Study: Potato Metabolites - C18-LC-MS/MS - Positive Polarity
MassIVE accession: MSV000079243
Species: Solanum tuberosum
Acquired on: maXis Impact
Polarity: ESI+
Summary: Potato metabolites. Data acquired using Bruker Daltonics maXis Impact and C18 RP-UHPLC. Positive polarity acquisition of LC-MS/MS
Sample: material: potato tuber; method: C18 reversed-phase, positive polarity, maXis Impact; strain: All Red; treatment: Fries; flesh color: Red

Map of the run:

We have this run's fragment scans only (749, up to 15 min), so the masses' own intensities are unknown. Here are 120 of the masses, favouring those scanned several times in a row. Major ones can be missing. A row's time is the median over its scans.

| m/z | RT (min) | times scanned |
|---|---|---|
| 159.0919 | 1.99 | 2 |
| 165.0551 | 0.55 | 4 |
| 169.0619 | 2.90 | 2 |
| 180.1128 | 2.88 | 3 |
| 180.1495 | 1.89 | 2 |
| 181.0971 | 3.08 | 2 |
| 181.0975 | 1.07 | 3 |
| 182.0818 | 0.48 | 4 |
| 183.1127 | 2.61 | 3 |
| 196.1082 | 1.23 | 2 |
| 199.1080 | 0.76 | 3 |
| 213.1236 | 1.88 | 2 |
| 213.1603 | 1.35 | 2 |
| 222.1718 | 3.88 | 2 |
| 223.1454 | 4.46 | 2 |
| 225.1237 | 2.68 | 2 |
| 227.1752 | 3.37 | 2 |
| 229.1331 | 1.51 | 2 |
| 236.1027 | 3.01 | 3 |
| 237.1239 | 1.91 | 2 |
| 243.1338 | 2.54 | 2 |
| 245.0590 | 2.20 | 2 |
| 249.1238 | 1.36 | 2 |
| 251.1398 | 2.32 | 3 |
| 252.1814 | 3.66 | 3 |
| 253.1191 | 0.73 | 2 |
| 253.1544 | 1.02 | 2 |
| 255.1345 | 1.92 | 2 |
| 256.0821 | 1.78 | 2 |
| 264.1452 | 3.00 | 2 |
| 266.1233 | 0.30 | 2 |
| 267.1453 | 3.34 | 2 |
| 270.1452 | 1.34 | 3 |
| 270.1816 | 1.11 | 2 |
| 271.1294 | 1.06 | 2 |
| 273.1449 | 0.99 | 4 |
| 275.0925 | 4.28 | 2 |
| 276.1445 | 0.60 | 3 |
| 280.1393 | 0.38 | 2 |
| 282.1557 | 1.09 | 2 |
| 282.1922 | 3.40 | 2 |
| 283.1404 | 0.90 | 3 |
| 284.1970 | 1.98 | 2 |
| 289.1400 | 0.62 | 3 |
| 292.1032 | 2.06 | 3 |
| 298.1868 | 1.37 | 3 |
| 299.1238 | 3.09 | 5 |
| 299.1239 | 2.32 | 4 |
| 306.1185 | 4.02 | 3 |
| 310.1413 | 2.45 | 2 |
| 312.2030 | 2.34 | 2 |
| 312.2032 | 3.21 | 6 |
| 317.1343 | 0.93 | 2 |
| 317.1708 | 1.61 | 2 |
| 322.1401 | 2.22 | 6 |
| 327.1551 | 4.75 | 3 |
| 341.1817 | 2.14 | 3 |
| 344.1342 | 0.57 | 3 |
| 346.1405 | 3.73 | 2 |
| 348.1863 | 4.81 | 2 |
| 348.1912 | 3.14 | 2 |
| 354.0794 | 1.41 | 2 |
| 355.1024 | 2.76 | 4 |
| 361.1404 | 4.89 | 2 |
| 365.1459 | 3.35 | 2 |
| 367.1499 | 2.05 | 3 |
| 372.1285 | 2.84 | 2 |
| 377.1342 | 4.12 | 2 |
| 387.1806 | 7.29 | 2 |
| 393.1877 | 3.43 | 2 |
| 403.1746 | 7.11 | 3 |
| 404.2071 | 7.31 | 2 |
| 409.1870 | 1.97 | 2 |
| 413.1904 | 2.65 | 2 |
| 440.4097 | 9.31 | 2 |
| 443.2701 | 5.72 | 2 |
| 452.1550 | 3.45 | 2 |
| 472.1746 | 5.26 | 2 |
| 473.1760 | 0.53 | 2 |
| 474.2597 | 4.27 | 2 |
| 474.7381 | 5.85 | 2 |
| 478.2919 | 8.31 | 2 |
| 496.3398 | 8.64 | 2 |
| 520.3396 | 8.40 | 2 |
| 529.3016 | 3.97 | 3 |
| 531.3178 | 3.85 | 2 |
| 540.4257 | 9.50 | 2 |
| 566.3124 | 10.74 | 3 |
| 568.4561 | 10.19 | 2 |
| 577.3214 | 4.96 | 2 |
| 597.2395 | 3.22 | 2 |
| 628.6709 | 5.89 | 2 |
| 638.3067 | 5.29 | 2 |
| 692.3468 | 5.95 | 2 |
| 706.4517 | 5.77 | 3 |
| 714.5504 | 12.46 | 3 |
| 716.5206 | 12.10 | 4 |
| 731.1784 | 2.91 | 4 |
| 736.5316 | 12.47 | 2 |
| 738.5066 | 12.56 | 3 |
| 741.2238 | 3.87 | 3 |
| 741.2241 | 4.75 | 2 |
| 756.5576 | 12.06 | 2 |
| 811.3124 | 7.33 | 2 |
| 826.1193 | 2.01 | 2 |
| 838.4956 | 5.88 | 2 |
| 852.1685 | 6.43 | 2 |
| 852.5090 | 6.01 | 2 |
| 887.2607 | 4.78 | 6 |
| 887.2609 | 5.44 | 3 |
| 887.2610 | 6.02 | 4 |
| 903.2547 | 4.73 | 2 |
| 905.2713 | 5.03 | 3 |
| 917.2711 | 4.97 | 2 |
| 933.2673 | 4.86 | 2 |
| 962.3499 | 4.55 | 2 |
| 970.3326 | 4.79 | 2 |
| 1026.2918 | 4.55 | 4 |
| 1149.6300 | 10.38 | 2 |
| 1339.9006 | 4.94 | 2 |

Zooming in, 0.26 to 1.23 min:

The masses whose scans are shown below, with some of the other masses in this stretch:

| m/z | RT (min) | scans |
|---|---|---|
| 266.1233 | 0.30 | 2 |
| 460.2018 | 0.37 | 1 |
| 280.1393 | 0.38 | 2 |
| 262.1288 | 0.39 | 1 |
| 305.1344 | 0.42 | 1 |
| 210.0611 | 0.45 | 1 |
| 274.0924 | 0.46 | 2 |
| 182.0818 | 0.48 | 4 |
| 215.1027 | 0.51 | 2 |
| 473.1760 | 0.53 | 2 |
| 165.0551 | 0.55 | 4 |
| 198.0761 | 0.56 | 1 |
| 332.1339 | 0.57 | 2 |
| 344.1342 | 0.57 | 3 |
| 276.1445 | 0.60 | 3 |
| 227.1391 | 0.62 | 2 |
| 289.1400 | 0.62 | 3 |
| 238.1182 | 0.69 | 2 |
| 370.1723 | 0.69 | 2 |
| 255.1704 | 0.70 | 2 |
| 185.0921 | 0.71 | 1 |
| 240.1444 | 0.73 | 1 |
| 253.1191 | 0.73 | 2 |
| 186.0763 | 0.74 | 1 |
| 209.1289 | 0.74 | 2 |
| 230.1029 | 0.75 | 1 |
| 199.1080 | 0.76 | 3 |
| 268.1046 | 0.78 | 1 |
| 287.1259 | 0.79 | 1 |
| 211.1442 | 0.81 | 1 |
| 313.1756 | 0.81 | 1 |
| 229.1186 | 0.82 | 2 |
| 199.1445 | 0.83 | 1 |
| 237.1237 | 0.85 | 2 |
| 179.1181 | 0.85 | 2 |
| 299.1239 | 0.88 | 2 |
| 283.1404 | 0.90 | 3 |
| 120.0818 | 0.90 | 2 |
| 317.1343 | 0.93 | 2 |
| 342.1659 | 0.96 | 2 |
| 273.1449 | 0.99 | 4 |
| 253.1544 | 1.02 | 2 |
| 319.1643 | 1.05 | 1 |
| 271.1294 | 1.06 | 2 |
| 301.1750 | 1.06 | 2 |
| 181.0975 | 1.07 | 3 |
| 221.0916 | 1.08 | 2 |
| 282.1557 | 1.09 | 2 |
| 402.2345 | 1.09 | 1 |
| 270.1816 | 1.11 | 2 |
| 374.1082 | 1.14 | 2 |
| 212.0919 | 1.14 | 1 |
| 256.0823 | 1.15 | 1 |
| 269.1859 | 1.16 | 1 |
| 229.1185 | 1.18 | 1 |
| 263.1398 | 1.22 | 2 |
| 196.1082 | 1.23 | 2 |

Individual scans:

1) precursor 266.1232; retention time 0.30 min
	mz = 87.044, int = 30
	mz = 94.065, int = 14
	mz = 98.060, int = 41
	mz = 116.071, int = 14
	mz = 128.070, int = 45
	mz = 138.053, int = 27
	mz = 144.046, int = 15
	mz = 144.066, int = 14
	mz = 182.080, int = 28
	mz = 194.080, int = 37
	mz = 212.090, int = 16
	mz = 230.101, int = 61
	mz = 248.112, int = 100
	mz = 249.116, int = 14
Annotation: Ion C10H20NO7+, likely [M+H]+ of C10H19NO7; structure open. Estimated probability 0.92.
Fragment ions: m/z 248.112 C10H18NO6+ loss of H2O; m/z 230.101 C10H16NO5+ loss of 2 H2O; m/z 212.090 C10H14NO4+ loss of 3 H2O; m/z 194.080 C10H12NO3+; m/z 182.080 C9H12NO3+; m/z 144.066 C6H10NO3+ loss of C4H10O4; m/z 128.070 C6H10NO2+ loss of C4H10O5; m/z 116.071 C5H10NO2+ loss of C5H10O5; m/z 98.060 C5H8NO+ loss of C5H12O6; m/z 94.065 C6H8N+; m/z 87.044 C4H7O2+ loss of C6H13NO5
Ranked candidates for C10H19NO7 [M+H]+: 29% 1-[(3-carboxypropyl)amino]-1-deoxy-fructofuranose, O=C(O)CCCNCC1(O)OC(CO)C(O)C1O; 9% O=C(O)CCCNCC1(O)OCC(O)C(O)C1O; 6% O=C(O)CCCNC1C(O)OC(CO)C(O)C1O; 4% O=C(O)CCCNCC(=O)C(O)C(O)C(O)CO; 3% O=C(O)CCCNCC1OC(O)(CO)C(O)C1O; 49% not listed

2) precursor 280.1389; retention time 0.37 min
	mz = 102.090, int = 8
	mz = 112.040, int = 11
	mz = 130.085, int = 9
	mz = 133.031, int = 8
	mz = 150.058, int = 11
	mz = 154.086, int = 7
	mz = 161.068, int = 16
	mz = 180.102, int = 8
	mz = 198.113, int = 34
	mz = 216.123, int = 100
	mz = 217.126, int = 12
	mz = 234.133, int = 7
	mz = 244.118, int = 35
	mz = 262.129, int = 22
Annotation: Ion C11H22NO7+, likely [M+H]+ of C11H21NO7; structure open. Estimated probability 0.98.
Fragment ions: m/z 262.129 C11H20NO6+ loss of H2O; m/z 244.118 C11H18NO5+ loss of 2 H2O; m/z 234.133 C10H20NO5+ loss of CH2O2; m/z 216.123 C10H18NO4+ loss of CH2O2 + H2O; m/z 198.113 C10H16NO3+; m/z 180.102 C10H14NO2+; m/z 154.086 C8H12NO2+; m/z 130.085 C6H12NO2+ loss of C5H10O5; m/z 112.040 C5H6NO2+; m/z 102.090 C5H12NO+ loss of C6H10O6
Ranked candidates for C11H21NO7 [M+H]+: 22% CC(C)C(NCC(=O)C(O)C(O)C(O)CO)C(=O)O; 20% N-(1-Deoxy-1-fructosyl)valine, CC(C)C(NCC1(O)OC(CO)C(O)C1O)C(=O)O; 19% N-(1-deoxy-fructopyranos-1-yl)-valine betaine, CC(C)C(NCC1(O)OCC(O)C(O)C1O)C(=O)O; 8% CC(C)C(NC(C=O)C(O)C(O)C(O)CO)C(=O)O; 31% not listed

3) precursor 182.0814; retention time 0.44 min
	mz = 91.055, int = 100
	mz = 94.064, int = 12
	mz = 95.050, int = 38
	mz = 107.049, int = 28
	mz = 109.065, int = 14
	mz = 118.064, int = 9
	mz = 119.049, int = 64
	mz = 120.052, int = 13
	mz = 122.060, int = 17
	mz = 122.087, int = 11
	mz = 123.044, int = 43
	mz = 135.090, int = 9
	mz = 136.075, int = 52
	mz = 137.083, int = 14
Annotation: C9H11NO3, [M+H]+: Tyrosine or an isomer (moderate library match). NC(Cc1ccc(O)cc1)C(=O)O.
Fragment ions: m/z 136.075 C8H10NO+ loss of CH2O2; m/z 123.044 C7H7O2+ loss of C2H5NO; m/z 119.049 C8H7O+ loss of CH5NO2; m/z 109.065 C7H9O+ loss of C2H3NO2; m/z 107.049 C7H7O+ loss of C2H5NO2; m/z 94.064 C6H8N+ loss of C3H4O3; m/z 91.055 C7H7+ loss of C2H5NO3

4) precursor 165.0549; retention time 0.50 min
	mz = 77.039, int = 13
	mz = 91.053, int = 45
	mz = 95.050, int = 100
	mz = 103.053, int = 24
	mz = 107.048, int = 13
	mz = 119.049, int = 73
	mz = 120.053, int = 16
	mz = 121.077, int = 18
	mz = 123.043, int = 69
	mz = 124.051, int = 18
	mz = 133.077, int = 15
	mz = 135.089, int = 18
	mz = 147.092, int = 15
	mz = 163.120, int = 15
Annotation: Ion formula C9H9O3+; adduct and structure open. Estimated probability 1.00.
Fragment ions: m/z 124.051 C7H8O2+•; m/z 119.049 C8H7O+ loss of CH2O2; m/z 107.048 C7H7O+ loss of C2H2O2; m/z 103.053 C8H7+ loss of CH2O3; m/z 95.050 C6H7O+ loss of C3H2O2; m/z 91.053 C7H7+ loss of C2H2O3; m/z 77.039 C6H5+ loss of C3H4O3

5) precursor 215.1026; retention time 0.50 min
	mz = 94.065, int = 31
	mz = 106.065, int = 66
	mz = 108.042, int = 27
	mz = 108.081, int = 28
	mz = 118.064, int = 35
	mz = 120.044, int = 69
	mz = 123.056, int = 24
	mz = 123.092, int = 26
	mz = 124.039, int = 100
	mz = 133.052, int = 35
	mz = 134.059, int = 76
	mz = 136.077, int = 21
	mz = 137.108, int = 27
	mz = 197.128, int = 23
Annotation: Ion C9H15N2O4+, likely [M+H]+ of C9H14N2O4; structure open. Estimated probability 0.97.
Fragment ions: m/z 137.108 C8H13N2+ loss of CH2O4; m/z 134.059 C8H8NO+; m/z 133.052 C8H7NO+•; m/z 124.039 C6H6NO2+ loss of C3H9NO2; m/z 123.092 C7H11N2+ loss of C2H4O4; m/z 123.056 C6H7N2O+ loss of C3H8O3; m/z 120.044 C7H6NO+; m/z 118.064 C8H8N+; m/z 108.081 C7H10N+ loss of C2H5NO4; m/z 106.065 C7H8N+ loss of C2H7NO4; m/z 94.065 C6H8N+ loss of C3H7NO4

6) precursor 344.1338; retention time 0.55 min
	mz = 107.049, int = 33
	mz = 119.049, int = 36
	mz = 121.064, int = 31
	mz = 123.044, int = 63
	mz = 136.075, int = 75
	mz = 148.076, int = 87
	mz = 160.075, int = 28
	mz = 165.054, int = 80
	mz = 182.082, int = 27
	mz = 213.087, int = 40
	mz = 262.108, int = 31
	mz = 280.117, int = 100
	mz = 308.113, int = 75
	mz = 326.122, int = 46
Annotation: Ion formula C15H22NO8+; adduct and structure open. Estimated probability 1.00.
Fragment ions: m/z 326.122 C15H20NO7+ loss of H2O; m/z 308.113 C15H18NO6+ loss of 2 H2O; m/z 280.117 C14H18NO5+ loss of CH2O2 + H2O; m/z 262.108 C14H16NO4+; m/z 182.082 C9H12NO3+ loss of C6H10O5; m/z 165.054 C9H9O3+ loss of C6H13NO5; m/z 160.075 C10H10NO+ loss of C5H12O7; m/z 148.076 C9H10NO+ loss of C6H12O7; m/z 136.075 C8H10NO+; m/z 123.044 C7H7O2+; m/z 121.064 C8H9O+; m/z 119.049 C8H7O+; m/z 107.049 C7H7O+

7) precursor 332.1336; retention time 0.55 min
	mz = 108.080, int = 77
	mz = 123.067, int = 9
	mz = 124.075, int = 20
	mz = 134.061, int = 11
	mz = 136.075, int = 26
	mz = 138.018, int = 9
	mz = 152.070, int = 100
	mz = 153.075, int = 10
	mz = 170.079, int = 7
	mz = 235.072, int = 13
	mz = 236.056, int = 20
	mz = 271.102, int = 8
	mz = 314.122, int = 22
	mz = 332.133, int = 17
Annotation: Ion C14H22NO8+, likely [M+H]+ of C14H21NO8; structure open. Estimated probability 0.97.
Fragment ions: m/z 332.133 precursor; m/z 314.122 C14H20NO7+ loss of H2O; m/z 236.056 C11H10NO5+; m/z 152.070 C8H10NO2+ loss of C6H12O6; m/z 138.018 C6H4NO3+ loss of C8H18O5; m/z 136.075 C8H10NO+ loss of C6H12O7; m/z 134.061 C8H8NO+ loss of C6H14O7; m/z 124.075 C7H10NO+; m/z 108.080 C7H10N+
Ranked candidates for C14H21NO8 [M+H]+: 7% Cc1ncc(COCC2OC(O)C(O)C(O)C2O)c(CO)c1O; 4% Pyridoxine + O-Hex, Cc1ncc(COC2OC(CO)C(O)C(O)C2O)c(CO)c1O; 89% not listed

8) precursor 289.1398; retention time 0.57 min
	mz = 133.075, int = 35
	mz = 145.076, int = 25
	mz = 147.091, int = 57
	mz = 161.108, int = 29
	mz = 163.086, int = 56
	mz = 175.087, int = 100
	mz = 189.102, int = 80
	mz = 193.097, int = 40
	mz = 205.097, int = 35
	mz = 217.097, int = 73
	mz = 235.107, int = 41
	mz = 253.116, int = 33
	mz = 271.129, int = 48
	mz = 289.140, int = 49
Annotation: Ion C12H21N2O6+, likely [M+H]+ of C12H20N2O6; structure open. Estimated probability 1.00. Class: Diazines.
Fragment ions: m/z 289.140 precursor; m/z 271.129 C12H19N2O5+ loss of H2O; m/z 235.107 C12H15N2O3+ loss of 3 H2O; m/z 217.097 C12H13N2O2+; m/z 205.097 C11H13N2O2+; m/z 193.097 C10H13N2O2+; m/z 189.102 C11H13N2O+; m/z 175.087 C10H11N2O+; m/z 163.086 C9H11N2O+; m/z 161.108 C10H13N2+; m/z 147.091 C9H11N2+; m/z 145.076 C9H9N2+
Ranked candidates for C12H20N2O6 [M+H]+: 9% 4-[6-(2,3,4-trihydroxybutyl)pyrazin-2-yl]butane-1,2,3-triol, OCC(O)C(O)Cc1cncc(CC(O)C(O)CO)n1; 6% 4-[5-(2,3,4-trihydroxybutyl)pyrazin-2-yl]butane-1,2,3-triol, OCC(O)C(O)Cc1cnc(CC(O)C(O)CO)cn1 (in silico); 85% not listed

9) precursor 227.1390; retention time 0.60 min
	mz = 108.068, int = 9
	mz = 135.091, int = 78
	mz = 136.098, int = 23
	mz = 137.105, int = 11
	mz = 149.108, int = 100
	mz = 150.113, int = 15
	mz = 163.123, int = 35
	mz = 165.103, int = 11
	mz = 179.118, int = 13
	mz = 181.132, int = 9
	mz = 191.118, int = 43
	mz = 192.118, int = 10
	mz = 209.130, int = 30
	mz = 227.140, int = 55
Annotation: Ion C11H19N2O3+, likely [M+H]+ of C11H18N2O3; structure open. Estimated probability 0.97.
Fragment ions: m/z 227.140 precursor; m/z 209.130 C11H17N2O2+ loss of H2O; m/z 191.118 C11H15N2O+ loss of 2 H2O; m/z 179.118 C10H15N2O+ loss of CH4O2; m/z 165.103 C9H13N2O+ loss of C2H6O2; m/z 163.123 C10H15N2+ loss of CH2O2 + H2O; m/z 149.108 C9H13N2+ loss of C2H6O3; m/z 136.098 C8H12N2+•; m/z 135.091 C8H11N2+ loss of C3H8O3

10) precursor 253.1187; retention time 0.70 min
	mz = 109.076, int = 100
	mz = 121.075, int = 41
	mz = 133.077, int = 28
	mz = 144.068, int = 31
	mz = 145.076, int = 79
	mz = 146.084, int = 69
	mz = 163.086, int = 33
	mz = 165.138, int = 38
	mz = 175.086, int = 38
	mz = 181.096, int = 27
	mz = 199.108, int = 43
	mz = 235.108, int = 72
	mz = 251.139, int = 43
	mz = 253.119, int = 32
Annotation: Ion formula probably C12H17N2O4+. Estimated probability 0.79.
Fragment ions: m/z 253.119 precursor; m/z 235.108 C12H15N2O3+ loss of H2O; m/z 199.108 C9H15N2O3+ loss of C3H2O; m/z 181.096 C9H13N2O2+ loss of C3H4O2; m/z 175.086 C10H11N2O+ loss of C2H6O3; m/z 165.138 C10H17N2+ loss of C2O4; m/z 163.086 C9H11N2O+ loss of C3H6O3; m/z 146.084 C9H10N2+•; m/z 145.076 C9H9N2+ loss of C3H8O4; m/z 144.068 C9H8N2+•; m/z 133.077 C8H9N2+ loss of C4H8O4; m/z 121.075 C7H9N2+ loss of C5H8O4; m/z 109.076 C6H9N2+ loss of C6H8O4

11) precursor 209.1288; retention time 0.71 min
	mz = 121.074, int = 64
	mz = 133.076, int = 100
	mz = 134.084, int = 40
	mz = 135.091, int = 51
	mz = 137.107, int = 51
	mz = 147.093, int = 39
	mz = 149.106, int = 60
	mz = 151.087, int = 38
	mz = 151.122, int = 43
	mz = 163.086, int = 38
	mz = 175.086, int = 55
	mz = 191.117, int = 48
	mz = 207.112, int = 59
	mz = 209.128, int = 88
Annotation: Ion formula C11H17N2O2+; adduct and structure open. Estimated probability 1.00.
Fragment ions: m/z 209.128 precursor; m/z 191.117 C11H15N2O+ loss of H2O; m/z 175.086 C10H11N2O+; m/z 163.086 C9H11N2O+ loss of C2H6O; m/z 151.122 C9H15N2+ loss of C2H2O2; m/z 151.087 C8H11N2O+ loss of C3H6O; m/z 149.106 C9H13N2+ loss of C2H4O2; m/z 137.107 C8H13N2+ loss of C3H4O2; m/z 135.091 C8H11N2+ loss of C3H6O2; m/z 134.084 C8H10N2+•; m/z 133.076 C8H9N2+ loss of C3H8O2

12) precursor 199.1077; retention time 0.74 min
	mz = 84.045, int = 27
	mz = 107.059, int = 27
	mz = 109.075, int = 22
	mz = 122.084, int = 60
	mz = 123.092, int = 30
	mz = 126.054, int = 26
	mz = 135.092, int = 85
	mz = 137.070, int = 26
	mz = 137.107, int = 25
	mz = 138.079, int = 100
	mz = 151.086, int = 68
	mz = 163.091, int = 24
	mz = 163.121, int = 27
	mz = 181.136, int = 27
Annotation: Ion C9H15N2O3+, likely [M+H]+ of C9H14N2O3; structure open. Estimated probability 0.96.
Fragment ions: m/z 151.086 C8H11N2O+ loss of CH4O2; m/z 138.079 C7H10N2O+•; m/z 137.107 C8H13N2+ loss of CH2O3; m/z 137.070 C7H9N2O+ loss of C2H6O2; m/z 135.092 C8H11N2+ loss of CH2O2 + H2O; m/z 126.054 C6H8NO2+ loss of C3H7NO; m/z 123.092 C7H11N2+ loss of C2H4O3; m/z 122.084 C7H10N2+•; m/z 109.075 C6H9N2+ loss of C3H6O3; m/z 84.045 C4H6NO+ loss of C5H9NO2

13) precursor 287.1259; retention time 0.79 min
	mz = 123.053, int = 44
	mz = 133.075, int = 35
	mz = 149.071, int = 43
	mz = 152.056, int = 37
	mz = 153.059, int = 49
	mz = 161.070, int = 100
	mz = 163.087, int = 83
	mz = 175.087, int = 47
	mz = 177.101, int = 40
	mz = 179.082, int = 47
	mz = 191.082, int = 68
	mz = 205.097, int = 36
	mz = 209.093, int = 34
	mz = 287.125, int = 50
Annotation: Ion C12H19N2O6+, likely [M+H]+ of C12H18N2O6; structure open. Estimated probability 0.96. Class: Diazines.
Fragment ions: m/z 287.125 precursor; m/z 209.093 C10H13N2O3+ loss of C2H6O3; m/z 205.097 C11H13N2O2+; m/z 191.082 C10H11N2O2+; m/z 179.082 C9H11N2O2+ loss of C3H8O4; m/z 175.087 C10H11N2O+; m/z 163.087 C9H11N2O+ loss of C3H8O5; m/z 161.070 C9H9N2O+; m/z 152.056 C4H10NO5+ loss of C8H9NO; m/z 149.071 C8H9N2O+ loss of C4H10O5; m/z 133.075 C8H9N2+ loss of C4H10O6
Ranked candidates: 11% OCC(O)C=Cc1cnc(C(O)C(O)C(O)CO)cn1 as [M+H]+; 7% Deoxyfructosazine, OCC(O)C(O)Cc1cnc(C(O)C(O)C(O)CO)cn1 as [M+H-H2O]+; 6% OCC(O)C(O)C(O)c1cnc(CC=CC(O)O)cn1 as [M+H]+; 4% OC=CC(O)Cc1cnc(C(O)C(O)C(O)CO)cn1 as [M+H]+; 72% not listed

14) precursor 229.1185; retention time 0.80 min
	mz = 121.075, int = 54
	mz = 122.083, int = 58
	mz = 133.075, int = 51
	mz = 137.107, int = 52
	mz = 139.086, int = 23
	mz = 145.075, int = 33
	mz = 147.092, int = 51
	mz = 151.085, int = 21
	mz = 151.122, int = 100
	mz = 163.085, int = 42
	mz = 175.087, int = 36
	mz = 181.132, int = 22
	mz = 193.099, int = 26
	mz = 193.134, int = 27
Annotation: Ion C10H17N2O4+, likely [M+H]+ of C10H16N2O4; structure open. Estimated probability 0.96.
Fragment ions: m/z 175.087 C10H11N2O+ loss of 3 H2O; m/z 163.085 C9H11N2O+; m/z 151.122 C9H15N2+ loss of CH2O4; m/z 147.092 C9H11N2+; m/z 145.075 C9H9N2+; m/z 139.086 C7H11N2O+ loss of C3H6O3; m/z 137.107 C8H13N2+ loss of C2H4O4; m/z 133.075 C8H9N2+; m/z 122.083 C7H10N2+•; m/z 121.075 C7H9N2+ loss of C3H8O4
Ranked candidates for C10H16N2O4 [M+H]+: 11% 1-(5,6-dimethylpyrazin-2-yl)butane-1,2,3,4-tetrol, Cc1ncc(C(O)C(O)C(O)CO)nc1C; 5% 1-(5-ethylpyrazin-2-yl)butane-1,2,3,4-tetrol, CCc1cnc(C(O)C(O)C(O)CO)cn1; 84% not listed

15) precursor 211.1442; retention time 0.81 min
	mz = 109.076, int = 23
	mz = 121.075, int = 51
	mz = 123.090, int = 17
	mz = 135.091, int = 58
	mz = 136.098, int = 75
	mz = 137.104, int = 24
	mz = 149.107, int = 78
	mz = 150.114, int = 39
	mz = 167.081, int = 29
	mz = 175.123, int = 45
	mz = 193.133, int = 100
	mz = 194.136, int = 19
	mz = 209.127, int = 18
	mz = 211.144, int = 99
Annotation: Ion formula C11H19N2O2+; adduct and structure open. Estimated probability 1.00.
Fragment ions: m/z 211.144 precursor; m/z 193.133 C11H17N2O+ loss of H2O; m/z 175.123 C11H15N2+ loss of 2 H2O; m/z 167.081 C8H11N2O2+ loss of C3H8; m/z 150.114 C9H14N2+•; m/z 149.107 C9H13N2+ loss of C2H6O2; m/z 136.098 C8H12N2+•; m/z 135.091 C8H11N2+ loss of C3H8O2; m/z 121.075 C7H9N2+ loss of C4H10O2; m/z 109.076 C6H9N2+ loss of C5H10O2

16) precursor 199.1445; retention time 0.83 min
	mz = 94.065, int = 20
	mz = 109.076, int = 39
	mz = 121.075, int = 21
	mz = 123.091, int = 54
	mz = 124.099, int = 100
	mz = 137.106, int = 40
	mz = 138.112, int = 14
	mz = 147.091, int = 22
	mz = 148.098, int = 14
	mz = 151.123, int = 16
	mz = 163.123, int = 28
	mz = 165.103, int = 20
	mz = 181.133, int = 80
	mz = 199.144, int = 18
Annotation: Ion formula C10H19N2O2+; adduct and structure open. Estimated probability 0.99.
Fragment ions: m/z 199.144 precursor; m/z 181.133 C10H17N2O+ loss of H2O; m/z 165.103 C9H13N2O+; m/z 163.123 C10H15N2+ loss of 2 H2O; m/z 151.123 C9H15N2+ loss of CH4O2; m/z 147.091 C9H11N2+; m/z 137.106 C8H13N2+ loss of C2H6O2; m/z 123.091 C7H11N2+ loss of C3H8O2; m/z 121.075 C7H9N2+; m/z 109.076 C6H9N2+ loss of C4H10O2; m/z 94.065 C6H8N+ loss of C4H11NO2

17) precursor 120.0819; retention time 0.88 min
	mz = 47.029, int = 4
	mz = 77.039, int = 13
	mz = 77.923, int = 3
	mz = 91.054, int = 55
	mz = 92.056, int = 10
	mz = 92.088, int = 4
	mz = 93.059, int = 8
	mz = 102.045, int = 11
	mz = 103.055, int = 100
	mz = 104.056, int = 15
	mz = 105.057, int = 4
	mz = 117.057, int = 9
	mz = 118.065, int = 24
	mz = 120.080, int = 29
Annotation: Ion formula C8H10N+; adduct and structure open. Estimated probability 1.00.
Fragment ions: m/z 120.080 precursor; m/z 103.055 C8H7+ loss of NH3; m/z 91.054 C7H7+ loss of CH3N; m/z 77.039 C6H5+ loss of C2H5N

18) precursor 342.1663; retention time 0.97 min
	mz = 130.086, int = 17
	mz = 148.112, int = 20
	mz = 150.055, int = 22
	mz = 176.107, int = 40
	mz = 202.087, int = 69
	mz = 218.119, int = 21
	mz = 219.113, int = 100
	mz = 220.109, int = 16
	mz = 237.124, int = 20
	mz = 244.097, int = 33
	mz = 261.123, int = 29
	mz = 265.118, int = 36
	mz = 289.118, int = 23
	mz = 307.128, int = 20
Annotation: Ion formula probably C15H24N3O6+. Estimated probability 0.61.
Fragment ions: m/z 307.128 C15H19N2O5+ loss of H2O + NH3; m/z 289.118 C15H17N2O4+ loss of 2 H2O + NH3; m/z 265.118 C13H17N2O4+ loss of C2H7NO2; m/z 261.123 C14H17N2O3+; m/z 244.097 C14H14NO3+; m/z 237.124 C12H17N2O3+ loss of C3H7NO3; m/z 220.109 C11H14N3O2+ loss of C4H10O4; m/z 219.113 C12H15N2O2+ loss of C3H9NO4; m/z 202.087 C12H12NO2+; m/z 176.107 C11H14NO+ loss of C4H10N2O5; m/z 150.055 C8H8NO2+ loss of C7H16N2O4; m/z 148.112 C10H14N+ loss of C5H10N2O6; m/z 130.086 C6H12NO2+

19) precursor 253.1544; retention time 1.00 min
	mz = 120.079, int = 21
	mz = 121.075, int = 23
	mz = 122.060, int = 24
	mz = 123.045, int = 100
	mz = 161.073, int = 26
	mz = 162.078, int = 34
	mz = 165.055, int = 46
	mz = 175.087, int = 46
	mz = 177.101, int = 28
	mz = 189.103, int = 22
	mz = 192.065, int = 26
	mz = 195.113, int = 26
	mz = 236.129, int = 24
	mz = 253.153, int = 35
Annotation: Ion formula probably C13H21N2O3+. A better scan would help confirm this. Estimated probability 0.81.
Fragment ions: m/z 253.153 precursor; m/z 236.129 C13H18NO3+ loss of NH3; m/z 195.113 C10H15N2O2+ loss of C3H6O; m/z 189.103 C11H13N2O+; m/z 177.101 C10H13N2O+ loss of C3H8O2; m/z 175.087 C10H11N2O+; m/z 165.055 C9H9O3+ loss of C4H12N2; m/z 162.078 C9H10N2O+•; m/z 123.045 C7H7O2+ loss of C6H14N2O; m/z 122.060 C7H8NO+ loss of C6H13NO2; m/z 121.075 C7H9N2+ loss of C6H12O3

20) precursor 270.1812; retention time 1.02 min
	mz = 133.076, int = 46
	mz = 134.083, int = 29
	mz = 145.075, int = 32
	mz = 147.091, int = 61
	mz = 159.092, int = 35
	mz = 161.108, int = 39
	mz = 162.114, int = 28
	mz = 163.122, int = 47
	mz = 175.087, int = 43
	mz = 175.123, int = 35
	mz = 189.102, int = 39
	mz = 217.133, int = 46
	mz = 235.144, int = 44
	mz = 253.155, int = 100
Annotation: Ion C13H24N3O3+, likely [M+H]+ of C13H23N3O3; structure open. Estimated probability 0.74.
Fragment ions: m/z 253.155 C13H21N2O3+ loss of NH3; m/z 235.144 C13H19N2O2+ loss of H2O + NH3; m/z 217.133 C13H17N2O+ loss of 2 H2O + NH3; m/z 189.102 C11H13N2O+; m/z 175.123 C11H15N2+; m/z 175.087 C10H11N2O+; m/z 163.122 C10H15N2+ loss of C3H9NO3; m/z 162.114 C10H14N2+•; m/z 161.108 C10H13N2+; m/z 159.092 C10H11N2+; m/z 147.091 C9H11N2+; m/z 145.075 C9H9N2+; m/z 134.083 C8H10N2+•; m/z 133.076 C8H9N2+

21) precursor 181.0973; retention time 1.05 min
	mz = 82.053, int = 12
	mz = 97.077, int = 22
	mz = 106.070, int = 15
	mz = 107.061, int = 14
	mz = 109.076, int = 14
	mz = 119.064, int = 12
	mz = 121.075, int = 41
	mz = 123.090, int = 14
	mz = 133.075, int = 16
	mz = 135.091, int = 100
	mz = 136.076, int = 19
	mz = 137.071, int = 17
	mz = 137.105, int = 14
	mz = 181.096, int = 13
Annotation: Ion formula C9H13N2O2+; adduct and structure open. Estimated probability 0.99.
Fragment ions: m/z 181.096 precursor; m/z 137.071 C7H9N2O+ loss of C2H4O; m/z 136.076 C8H10NO+ loss of CH3NO; m/z 135.091 C8H11N2+ loss of CH2O2; m/z 133.075 C8H9N2+ loss of CH4O2; m/z 121.075 C7H9N2+ loss of C2H4O2; m/z 109.076 C6H9N2+ loss of C3H4O2; m/z 107.061 C6H7N2+ loss of C3H6O2; m/z 97.077 C5H9N2+ loss of C4H4O2

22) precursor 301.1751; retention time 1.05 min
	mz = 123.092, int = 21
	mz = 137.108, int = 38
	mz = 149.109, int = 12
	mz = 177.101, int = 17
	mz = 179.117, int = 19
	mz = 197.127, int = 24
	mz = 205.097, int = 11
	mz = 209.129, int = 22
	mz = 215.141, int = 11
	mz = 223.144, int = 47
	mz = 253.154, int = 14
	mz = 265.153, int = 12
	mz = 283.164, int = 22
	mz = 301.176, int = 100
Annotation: Tentative formulas, best first: C14H25N2O5+ 0.87. Top candidate: [M+H]+ of C14H24N2O5. Assuming C14H25N2O5+: assigned ions: 283.164 C14H23N2O4+, 265.153 C14H21N2O3+, 253.154 C13H21N2O3+, 223.144 C12H19N2O2+, 209.129 C11H17N2O2+, 205.097 C11H13N2O2+, 197.127 C10H17N2O2+, 179.117 C10H15N2O+, 137.108 C8H13N2+, 123.092 C7H11N2+. Neutral losses: H2O to 283.164, 2 H2O to 265.153.

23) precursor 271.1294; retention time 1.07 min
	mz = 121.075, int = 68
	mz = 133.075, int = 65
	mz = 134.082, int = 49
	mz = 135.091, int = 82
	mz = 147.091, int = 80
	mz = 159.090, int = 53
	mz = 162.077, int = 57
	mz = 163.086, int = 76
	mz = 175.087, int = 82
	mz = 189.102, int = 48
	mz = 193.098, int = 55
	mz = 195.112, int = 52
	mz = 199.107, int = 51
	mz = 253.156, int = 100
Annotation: Ion C12H19N2O5+, likely [M+H]+ of C12H18N2O5; structure open. A better scan would help confirm this. Estimated probability 0.73.
Fragment ions: m/z 199.107 C9H15N2O3+ loss of C3H4O2; m/z 195.112 C10H15N2O2+ loss of C2H4O3; m/z 193.098 C10H13N2O2+ loss of C2H6O3; m/z 189.102 C11H13N2O+; m/z 175.087 C10H11N2O+; m/z 163.086 C9H11N2O+ loss of C3H8O4; m/z 162.077 C9H10N2O+•; m/z 147.091 C9H11N2+ loss of C3H8O5; m/z 135.091 C8H11N2+ loss of C4H8O5; m/z 134.082 C5H12NO3+ loss of C7H7NO2; m/z 133.075 C8H9N2+ loss of C4H10O5; m/z 121.075 C7H9N2+ loss of C5H10O5
Ranked candidates for C12H18N2O5 [M+H]+: 13% OCC(O)C=Cc1cnc(CC(O)C(O)CO)cn1; 87% not listed

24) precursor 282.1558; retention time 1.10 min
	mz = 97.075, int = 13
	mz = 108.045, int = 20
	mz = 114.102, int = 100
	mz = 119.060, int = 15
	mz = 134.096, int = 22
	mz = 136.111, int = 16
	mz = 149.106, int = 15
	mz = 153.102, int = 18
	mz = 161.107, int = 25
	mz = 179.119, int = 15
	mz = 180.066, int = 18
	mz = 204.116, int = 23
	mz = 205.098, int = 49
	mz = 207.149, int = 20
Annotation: Small ions: 134.096 C9H12N+.

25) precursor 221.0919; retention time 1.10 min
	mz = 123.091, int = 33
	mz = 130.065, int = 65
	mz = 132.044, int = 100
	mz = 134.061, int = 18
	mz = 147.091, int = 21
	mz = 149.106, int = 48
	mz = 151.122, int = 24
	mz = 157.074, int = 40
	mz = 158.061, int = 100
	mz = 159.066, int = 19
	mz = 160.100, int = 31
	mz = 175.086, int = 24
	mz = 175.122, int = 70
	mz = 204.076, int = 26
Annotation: Ion C11H13N2O3+, likely [M+H]+ of C11H12N2O3; structure open. Estimated probability 0.83.
Fragment ions: m/z 175.086 C10H11N2O+ loss of CH2O2; m/z 160.100 C10H12N2+•; m/z 158.061 C10H8NO+ loss of CH5NO2; m/z 149.106 C9H13N2+ loss of C2O3; m/z 147.091 C9H11N2+ loss of C2H2O3; m/z 134.061 C8H8NO+ loss of C3H5NO2; m/z 132.044 C8H6NO+ loss of C3H7NO2; m/z 130.065 C9H8N+ loss of C2H5NO3; m/z 123.091 C7H11N2+ loss of C4H2O3
Ranked candidates: 10% 2-hydroxy-tryptophan, NC(Cc1c(O)[nH]c2ccccc12)C(=O)O as [M+H]+; 6% Indole-3-pyrubate, O=C(O)C(=O)Cc1c[nH]c2ccccc12 as [M+NH4]+; 4% Oxindolylalanine, NC(CC1C(=O)Nc2ccccc21)C(=O)O as [M+H]+; 80% not listed

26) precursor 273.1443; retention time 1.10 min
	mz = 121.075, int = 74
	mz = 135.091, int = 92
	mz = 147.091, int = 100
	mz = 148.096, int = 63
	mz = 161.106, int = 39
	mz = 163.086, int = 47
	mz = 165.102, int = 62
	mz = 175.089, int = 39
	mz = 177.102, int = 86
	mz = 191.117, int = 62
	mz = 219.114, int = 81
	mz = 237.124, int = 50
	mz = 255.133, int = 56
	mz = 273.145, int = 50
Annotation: Ion C12H21N2O5+, likely [M+H]+ of C12H20N2O5; structure open. Estimated probability 0.95. Class: Diazines.
Fragment ions: m/z 273.145 precursor; m/z 255.133 C12H19N2O4+ loss of H2O; m/z 237.124 C12H17N2O3+ loss of 2 H2O; m/z 219.114 C12H15N2O2+ loss of 3 H2O; m/z 191.117 C11H15N2O+; m/z 177.102 C10H13N2O+; m/z 165.102 C9H13N2O+ loss of C3H8O4; m/z 163.086 C9H11N2O+; m/z 161.106 C10H13N2+; m/z 148.096 C6H14NO3+ loss of C6H7NO2; m/z 147.091 C9H11N2+; m/z 135.091 C8H11N2+ loss of C4H10O5; m/z 121.075 C7H9N2+ loss of C5H12O5
Ranked candidates for C12H20N2O5 [M+H]+: 18% 4-[5-(3,4-dihydroxybutyl)pyrazin-2-yl]butane-1,2,3-triol, OCC(O)CCc1cnc(CC(O)C(O)CO)cn1; 82% not listed

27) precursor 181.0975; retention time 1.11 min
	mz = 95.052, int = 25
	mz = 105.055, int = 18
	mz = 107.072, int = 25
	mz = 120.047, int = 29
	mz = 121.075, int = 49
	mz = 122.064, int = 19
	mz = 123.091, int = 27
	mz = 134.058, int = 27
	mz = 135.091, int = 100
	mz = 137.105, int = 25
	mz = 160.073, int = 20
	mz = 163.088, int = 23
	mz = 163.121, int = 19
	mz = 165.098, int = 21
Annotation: Ion formula C9H13N2O2+; adduct and structure open.

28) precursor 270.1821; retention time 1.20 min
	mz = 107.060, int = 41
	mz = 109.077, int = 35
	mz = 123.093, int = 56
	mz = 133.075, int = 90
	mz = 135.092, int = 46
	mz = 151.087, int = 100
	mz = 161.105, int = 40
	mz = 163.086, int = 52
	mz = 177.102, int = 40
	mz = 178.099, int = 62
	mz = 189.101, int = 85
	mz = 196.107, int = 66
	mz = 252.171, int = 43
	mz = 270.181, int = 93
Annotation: Ion formula probably C13H24N3O3+. A better scan would help confirm this. Estimated probability 0.56.
Fragment ions: m/z 270.181 precursor; m/z 252.171 C13H22N3O2+ loss of H2O; m/z 196.107 C9H14N3O2+ loss of C4H10O; m/z 189.101 C11H13N2O+; m/z 178.099 C11H14O2+•; m/z 177.102 C10H13N2O+; m/z 151.087 C8H11N2O+ loss of C5H13NO2; m/z 135.092 C8H11N2+ loss of C5H13NO3; m/z 133.075 C8H9N2+; m/z 123.093 C7H11N2+ loss of C6H13NO3; m/z 109.077 C6H9N2+ loss of C7H15NO3; m/z 107.060 C6H7N2+ loss of C7H17NO3

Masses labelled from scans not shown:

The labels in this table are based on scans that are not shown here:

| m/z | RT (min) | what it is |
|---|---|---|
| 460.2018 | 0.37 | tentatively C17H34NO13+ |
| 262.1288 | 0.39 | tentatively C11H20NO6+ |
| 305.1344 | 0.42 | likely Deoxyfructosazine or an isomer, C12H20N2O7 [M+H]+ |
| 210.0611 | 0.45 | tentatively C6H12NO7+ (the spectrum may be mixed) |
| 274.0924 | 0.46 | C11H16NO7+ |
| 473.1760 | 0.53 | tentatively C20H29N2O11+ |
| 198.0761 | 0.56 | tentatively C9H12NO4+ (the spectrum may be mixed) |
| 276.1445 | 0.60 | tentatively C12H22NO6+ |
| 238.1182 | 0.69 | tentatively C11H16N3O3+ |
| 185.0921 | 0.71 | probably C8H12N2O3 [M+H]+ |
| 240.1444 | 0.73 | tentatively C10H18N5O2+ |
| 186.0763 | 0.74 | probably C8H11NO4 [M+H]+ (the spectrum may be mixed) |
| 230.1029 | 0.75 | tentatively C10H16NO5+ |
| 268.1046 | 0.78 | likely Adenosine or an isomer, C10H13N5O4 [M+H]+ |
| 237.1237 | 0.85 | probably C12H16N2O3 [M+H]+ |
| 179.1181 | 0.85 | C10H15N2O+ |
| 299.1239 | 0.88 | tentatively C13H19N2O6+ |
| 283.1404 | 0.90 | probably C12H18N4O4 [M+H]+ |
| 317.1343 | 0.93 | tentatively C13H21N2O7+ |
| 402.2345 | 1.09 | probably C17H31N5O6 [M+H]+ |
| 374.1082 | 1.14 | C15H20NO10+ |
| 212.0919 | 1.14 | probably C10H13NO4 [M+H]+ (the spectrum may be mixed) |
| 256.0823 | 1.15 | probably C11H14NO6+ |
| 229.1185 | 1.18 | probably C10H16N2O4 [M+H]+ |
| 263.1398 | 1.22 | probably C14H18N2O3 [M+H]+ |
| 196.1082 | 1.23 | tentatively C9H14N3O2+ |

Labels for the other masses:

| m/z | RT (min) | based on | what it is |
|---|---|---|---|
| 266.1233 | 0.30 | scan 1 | probably C10H19NO7 [M+H]+ |
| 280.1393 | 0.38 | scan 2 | probably C11H21NO7 [M+H]+ |
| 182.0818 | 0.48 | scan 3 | tentatively Tyrosine or an isomer, C9H11NO3 [M+H]+ |
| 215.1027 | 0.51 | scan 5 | probably C9H14N2O4 [M+H]+ |
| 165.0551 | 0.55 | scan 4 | C9H9O3+ |
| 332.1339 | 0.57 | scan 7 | probably C14H21NO8 [M+H]+ |
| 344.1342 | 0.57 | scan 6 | C15H22NO8+ |
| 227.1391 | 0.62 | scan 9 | probably C11H18N2O3 [M+H]+ |
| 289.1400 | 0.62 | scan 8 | probably C12H20N2O6 [M+H]+ |
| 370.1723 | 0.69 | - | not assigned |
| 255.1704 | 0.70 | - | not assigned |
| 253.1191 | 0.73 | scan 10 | tentatively C12H17N2O4+ |
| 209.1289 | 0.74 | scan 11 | C11H17N2O2+ |
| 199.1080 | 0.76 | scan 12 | probably C9H14N2O3 [M+H]+ |
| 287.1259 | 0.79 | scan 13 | probably C12H18N2O6 [M+H]+ |
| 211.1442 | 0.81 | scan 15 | C11H19N2O2+ |
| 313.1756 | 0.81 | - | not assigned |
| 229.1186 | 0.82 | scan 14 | probably C10H16N2O4 [M+H]+ |
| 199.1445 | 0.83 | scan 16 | C10H19N2O2+ |
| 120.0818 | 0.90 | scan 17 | C8H10N+ |
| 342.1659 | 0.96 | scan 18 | tentatively C15H24N3O6+ |
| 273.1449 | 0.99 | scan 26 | probably C12H20N2O5 [M+H]+ |
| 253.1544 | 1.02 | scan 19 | tentatively C13H21N2O3+ |
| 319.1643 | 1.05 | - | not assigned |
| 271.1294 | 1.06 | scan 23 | probably C12H18N2O5 [M+H]+ |
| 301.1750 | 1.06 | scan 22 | not assigned |
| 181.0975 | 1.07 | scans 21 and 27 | C9H13N2O2+ |
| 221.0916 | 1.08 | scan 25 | probably C11H12N2O3 [M+H]+ |
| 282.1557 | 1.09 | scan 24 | not assigned |
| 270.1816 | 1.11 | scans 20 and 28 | probably C13H23N3O3 [M+H]+ |
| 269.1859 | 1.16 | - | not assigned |